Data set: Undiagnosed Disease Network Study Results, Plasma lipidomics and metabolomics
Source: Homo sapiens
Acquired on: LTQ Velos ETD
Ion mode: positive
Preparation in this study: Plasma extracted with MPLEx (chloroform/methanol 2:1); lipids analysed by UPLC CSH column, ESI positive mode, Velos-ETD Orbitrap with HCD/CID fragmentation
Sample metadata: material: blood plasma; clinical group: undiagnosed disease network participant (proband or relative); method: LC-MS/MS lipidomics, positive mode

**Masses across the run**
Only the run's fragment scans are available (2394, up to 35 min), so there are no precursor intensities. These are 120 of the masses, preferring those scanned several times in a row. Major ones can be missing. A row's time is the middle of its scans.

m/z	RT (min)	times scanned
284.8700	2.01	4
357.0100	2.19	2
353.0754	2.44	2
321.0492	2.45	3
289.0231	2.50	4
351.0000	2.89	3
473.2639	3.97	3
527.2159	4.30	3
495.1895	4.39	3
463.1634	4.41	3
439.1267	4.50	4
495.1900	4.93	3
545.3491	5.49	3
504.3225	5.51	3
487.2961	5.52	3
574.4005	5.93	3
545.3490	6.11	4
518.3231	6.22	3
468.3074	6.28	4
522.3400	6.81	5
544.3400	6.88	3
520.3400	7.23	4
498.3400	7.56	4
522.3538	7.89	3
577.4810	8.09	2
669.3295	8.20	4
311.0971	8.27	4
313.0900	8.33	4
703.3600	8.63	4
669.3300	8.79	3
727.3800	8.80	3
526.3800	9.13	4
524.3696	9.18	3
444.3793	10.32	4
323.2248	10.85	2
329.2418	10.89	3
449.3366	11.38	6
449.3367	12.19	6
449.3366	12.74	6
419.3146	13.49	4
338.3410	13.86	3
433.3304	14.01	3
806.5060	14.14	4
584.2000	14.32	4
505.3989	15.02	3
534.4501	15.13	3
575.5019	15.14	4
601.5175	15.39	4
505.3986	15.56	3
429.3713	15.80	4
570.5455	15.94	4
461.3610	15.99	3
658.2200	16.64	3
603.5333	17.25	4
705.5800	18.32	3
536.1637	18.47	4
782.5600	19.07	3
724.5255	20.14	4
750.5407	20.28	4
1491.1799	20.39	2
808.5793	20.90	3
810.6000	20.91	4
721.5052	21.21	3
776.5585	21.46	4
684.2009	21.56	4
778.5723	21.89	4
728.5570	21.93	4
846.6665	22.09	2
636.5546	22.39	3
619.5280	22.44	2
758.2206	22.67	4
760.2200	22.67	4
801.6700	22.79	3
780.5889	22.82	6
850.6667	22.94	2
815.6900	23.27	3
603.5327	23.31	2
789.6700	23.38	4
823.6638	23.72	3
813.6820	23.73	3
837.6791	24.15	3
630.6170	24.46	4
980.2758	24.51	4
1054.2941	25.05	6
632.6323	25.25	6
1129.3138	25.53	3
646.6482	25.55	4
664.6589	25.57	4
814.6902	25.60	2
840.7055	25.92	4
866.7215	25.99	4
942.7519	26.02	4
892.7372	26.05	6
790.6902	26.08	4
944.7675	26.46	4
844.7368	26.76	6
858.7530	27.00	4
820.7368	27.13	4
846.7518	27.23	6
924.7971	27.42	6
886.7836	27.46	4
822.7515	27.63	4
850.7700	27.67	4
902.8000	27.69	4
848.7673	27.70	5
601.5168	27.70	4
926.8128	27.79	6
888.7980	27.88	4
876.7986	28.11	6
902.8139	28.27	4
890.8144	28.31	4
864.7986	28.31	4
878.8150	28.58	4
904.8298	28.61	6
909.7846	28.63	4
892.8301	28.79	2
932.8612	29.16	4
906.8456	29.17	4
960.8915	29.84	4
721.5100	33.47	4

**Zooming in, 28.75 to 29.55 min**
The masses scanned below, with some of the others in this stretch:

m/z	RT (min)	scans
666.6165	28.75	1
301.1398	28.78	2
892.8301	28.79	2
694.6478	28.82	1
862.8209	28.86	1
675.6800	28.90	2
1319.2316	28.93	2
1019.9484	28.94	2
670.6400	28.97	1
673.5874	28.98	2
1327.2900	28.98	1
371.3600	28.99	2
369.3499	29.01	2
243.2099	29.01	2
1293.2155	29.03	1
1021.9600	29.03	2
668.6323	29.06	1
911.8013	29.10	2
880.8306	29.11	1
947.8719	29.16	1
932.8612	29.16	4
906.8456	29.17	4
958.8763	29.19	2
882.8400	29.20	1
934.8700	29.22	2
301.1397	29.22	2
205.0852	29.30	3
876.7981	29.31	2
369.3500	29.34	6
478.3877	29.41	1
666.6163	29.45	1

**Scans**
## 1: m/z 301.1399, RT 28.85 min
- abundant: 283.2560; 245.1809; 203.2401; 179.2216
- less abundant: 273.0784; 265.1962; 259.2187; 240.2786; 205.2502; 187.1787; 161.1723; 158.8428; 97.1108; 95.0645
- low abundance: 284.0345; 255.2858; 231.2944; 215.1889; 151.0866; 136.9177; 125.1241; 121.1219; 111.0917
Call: Best ion formula, uncertain: C16H22NaO4+. This scan alone may not settle the call.

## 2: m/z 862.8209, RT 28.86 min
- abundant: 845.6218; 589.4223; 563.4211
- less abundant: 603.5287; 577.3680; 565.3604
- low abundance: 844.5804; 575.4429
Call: Best ion formula, uncertain: C55H108NO5+. Much of the strong signal is not assigned to this ion.

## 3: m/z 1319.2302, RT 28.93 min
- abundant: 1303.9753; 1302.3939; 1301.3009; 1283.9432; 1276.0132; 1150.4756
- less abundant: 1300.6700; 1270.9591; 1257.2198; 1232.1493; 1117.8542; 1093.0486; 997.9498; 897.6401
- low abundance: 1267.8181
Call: Ion formula C90H160NO4+; adduct and structure open. Another ion of the same compound would help confirm this. Much of the strong signal is not assigned to this ion.

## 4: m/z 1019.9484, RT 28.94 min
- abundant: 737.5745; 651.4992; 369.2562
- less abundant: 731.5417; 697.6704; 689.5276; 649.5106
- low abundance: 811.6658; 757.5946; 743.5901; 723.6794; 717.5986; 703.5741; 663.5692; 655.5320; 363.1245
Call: Best ion formula, uncertain: C72H123O2+. This scan alone may not settle the call. Much of the strong signal is not assigned to this ion.

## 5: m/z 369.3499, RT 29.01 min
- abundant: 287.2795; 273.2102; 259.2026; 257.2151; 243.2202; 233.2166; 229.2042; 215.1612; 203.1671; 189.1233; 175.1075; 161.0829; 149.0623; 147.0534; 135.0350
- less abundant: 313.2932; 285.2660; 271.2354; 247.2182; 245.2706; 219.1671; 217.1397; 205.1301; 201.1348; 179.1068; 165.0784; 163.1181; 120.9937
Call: Best ion formula, uncertain: C27H45+. This scan alone may not settle the call. Much of the strong signal is not assigned to this ion.

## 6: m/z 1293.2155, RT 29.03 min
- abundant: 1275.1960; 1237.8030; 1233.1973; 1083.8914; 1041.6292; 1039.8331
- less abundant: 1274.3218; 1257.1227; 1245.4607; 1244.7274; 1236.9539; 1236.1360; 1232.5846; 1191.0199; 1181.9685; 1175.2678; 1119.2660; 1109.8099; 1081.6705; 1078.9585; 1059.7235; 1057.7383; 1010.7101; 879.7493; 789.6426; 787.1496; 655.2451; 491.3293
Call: Mass differences fit C2H4O2 to 1233.1973.

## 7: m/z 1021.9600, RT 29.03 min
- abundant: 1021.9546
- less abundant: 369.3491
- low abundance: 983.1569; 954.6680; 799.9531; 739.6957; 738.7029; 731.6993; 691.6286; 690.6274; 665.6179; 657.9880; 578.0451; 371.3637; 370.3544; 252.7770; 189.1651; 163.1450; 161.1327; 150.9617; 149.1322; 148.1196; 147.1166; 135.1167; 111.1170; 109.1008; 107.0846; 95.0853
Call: Fragments with one fitting formula: 161.1327 C12H17+, 149.1322 C11H17+, 147.1166 C11H15+, 135.1167 C10H15+, 111.1170 C8H15+, 109.1008 C8H13+, 95.0853 C7H11+.

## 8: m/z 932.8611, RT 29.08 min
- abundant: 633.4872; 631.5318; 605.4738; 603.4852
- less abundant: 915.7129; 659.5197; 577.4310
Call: Ion formula C59H114NO6+; adduct and structure open. Much of the strong signal is not assigned to this ion.

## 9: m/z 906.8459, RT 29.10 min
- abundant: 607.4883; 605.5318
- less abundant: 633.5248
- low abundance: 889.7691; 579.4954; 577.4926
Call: Best ion formula, uncertain: C57H112NO6+. This scan alone may not settle the call.

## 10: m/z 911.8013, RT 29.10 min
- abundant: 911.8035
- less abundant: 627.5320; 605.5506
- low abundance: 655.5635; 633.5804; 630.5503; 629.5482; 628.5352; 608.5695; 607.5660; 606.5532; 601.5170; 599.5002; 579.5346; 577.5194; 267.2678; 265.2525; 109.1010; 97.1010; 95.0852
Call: C57H108NaO6+; most likely C57H108O6 as [M+Na]+. No structure assigned.
Peak formulas, by exact mass:
911.8035 C57H108NaO6+ precursor
655.5635 C41H76NaO4+
627.5320 C39H72NaO4+
607.5660 C39H75O4+
605.5506 C39H73O4+
599.5002 C37H68NaO4+
579.5346 C37H71O4+
577.5194 C37H69O4+
267.2678 C18H35O+
265.2525 C18H33O+
109.1010 C8H13+
97.1010 C7H13+
95.0852 C7H11+

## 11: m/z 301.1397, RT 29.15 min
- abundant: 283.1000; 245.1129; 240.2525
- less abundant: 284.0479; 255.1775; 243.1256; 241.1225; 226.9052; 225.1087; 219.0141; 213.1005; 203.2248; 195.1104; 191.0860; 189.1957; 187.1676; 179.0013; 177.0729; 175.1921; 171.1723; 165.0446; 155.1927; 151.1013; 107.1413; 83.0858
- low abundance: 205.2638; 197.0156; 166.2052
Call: Best ion formula, uncertain: C16H22NaO4+. This scan alone may not settle the call.

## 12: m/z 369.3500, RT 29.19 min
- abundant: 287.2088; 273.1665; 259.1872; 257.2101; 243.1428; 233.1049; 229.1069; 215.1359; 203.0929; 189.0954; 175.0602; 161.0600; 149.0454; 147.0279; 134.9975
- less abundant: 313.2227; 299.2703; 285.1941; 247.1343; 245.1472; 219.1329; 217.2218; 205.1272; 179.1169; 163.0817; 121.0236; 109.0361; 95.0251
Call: Ion formula C27H45+; adduct and structure open. This scan alone may not settle the call. Much of the strong signal is not assigned to this ion.

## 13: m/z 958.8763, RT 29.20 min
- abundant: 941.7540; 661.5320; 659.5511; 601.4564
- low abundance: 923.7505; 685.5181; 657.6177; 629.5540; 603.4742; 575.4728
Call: Best ion formula, uncertain: C61H116NO6+.

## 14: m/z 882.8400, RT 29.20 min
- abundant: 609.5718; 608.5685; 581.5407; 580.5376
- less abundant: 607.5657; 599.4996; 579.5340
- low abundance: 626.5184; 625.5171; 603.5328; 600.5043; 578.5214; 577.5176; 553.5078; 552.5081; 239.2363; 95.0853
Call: Ion formula C55H110NO6+; adduct and structure open. What was isolated is the M+2 isotope of that ion.

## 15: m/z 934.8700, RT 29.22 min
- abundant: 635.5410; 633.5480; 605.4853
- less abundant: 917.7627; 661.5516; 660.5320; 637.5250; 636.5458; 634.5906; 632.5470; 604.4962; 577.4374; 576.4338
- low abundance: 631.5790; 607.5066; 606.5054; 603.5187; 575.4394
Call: Best ion formula, uncertain: C59H114NO6+. What was isolated is the M+2 isotope of that ion.

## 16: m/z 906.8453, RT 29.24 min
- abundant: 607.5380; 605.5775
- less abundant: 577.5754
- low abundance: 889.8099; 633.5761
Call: Comes out with scan 10, and the two masses fit one molecule, C57H108O6, as [M+Na]+ there and [M+NH4]+ here. The ion is then C57H112NO6+.

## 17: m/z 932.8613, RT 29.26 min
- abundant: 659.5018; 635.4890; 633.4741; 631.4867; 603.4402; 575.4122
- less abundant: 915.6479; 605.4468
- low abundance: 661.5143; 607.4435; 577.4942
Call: Best ion formula, uncertain: C59H114NO6+. Much of the strong signal is not assigned to this ion.

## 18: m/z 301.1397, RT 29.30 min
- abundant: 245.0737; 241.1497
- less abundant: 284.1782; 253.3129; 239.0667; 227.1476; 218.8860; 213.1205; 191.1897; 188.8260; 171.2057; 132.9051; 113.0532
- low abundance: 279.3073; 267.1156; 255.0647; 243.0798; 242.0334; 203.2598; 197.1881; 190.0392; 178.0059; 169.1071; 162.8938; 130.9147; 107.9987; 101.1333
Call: Best ion formula, uncertain: C16H22NaO4+. This scan alone may not settle the call.

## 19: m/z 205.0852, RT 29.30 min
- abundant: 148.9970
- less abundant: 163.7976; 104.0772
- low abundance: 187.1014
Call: Best ion formula, uncertain: C12H13O3+. This scan alone may not settle the call. Much of the strong signal is not assigned to this ion.

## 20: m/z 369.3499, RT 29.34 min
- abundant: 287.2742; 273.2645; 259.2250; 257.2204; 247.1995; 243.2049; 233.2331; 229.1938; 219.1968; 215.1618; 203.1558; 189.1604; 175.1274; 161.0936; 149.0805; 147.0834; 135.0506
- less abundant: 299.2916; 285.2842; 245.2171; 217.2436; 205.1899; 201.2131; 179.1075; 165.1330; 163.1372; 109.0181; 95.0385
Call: Ion formula C27H45+; adduct and structure open. This scan alone may not settle the call. Much of the strong signal is not assigned to this ion.

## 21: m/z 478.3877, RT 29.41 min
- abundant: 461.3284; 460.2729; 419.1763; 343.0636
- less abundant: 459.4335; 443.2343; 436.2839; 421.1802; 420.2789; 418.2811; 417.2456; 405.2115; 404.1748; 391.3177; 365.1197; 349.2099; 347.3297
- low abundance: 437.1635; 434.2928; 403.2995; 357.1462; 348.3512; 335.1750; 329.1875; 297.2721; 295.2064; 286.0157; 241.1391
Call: Best ion formula, uncertain: C29H52NO4+. This scan alone may not settle the call. Much of the strong signal is not assigned to this ion.

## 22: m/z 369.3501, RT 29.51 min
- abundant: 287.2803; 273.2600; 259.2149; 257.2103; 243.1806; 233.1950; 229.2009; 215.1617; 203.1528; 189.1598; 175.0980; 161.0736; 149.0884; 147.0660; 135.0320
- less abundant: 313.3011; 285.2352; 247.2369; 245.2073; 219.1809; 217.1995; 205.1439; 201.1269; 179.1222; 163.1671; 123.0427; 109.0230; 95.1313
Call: Ion formula C27H45+; adduct and structure open. This scan alone may not settle the call. Much of the strong signal is not assigned to this ion.

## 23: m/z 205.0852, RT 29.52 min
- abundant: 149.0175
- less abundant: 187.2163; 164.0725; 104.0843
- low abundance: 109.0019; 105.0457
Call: Best ion formula, uncertain: C12H13O3+. This scan alone may not settle the call. Much of the strong signal is not assigned to this ion.

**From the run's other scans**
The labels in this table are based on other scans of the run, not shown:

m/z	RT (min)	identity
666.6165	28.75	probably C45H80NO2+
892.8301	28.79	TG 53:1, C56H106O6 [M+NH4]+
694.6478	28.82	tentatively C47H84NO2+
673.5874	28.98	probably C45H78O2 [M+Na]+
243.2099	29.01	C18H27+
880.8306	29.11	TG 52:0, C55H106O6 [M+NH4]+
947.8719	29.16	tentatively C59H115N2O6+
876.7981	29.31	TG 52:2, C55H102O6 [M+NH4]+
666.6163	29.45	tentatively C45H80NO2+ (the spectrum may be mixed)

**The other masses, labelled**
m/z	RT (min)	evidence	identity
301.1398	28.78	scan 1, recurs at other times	tentatively C16H22NaO4+ (perhaps background, or a peak's tail)
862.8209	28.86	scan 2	tentatively C55H108NO5+ (the spectrum may be mixed)
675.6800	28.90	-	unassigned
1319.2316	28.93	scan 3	probably C90H160NO4+ (the spectrum may be mixed)
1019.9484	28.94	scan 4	tentatively C72H123O2+ (the spectrum may be mixed)
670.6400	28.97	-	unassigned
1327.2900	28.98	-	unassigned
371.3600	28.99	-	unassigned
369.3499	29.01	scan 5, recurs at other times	tentatively C27H45+ (the spectrum may be mixed) (perhaps background, or a peak's tail)
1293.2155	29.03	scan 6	unassigned
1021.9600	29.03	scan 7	unassigned
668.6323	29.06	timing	probably [M+NH4]+ of the molecule that gives 673.5874 (C45H78O2)
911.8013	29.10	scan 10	probably C57H108O6 [M+Na]+
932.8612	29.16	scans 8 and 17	probably C59H114NO6+ (the spectrum may be mixed)
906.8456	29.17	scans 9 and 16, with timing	probably [M+NH4]+ of the molecule that gives 911.8013 (C57H108O6)
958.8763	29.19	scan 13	tentatively C61H116NO6+
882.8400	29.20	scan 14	perhaps an isotope peak of C55H110NO6+
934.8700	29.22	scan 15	perhaps an isotope peak of C59H114NO6+
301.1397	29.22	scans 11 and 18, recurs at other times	tentatively C16H22NaO4+ (perhaps background, or a peak's tail)
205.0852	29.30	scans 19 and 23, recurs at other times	tentatively C12H13O3+ (the spectrum may be mixed) (perhaps background, or a peak's tail)
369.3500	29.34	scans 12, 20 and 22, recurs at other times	probably C27H45+ (the spectrum may be mixed) (perhaps background, or a peak's tail)
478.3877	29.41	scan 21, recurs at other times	tentatively C29H52NO4+ (the spectrum may be mixed) (perhaps background, or a peak's tail)

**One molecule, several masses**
- At 28.98 min, 2 masses probably come from one molecule, C45H78O2: 673.5874 [M+Na]+ and 668.6323 [M+NH4]+.
- At 29.10 min, 2 masses probably come from one molecule, C57H108O6: 911.8013 [M+Na]+ and 906.8456 [M+NH4]+.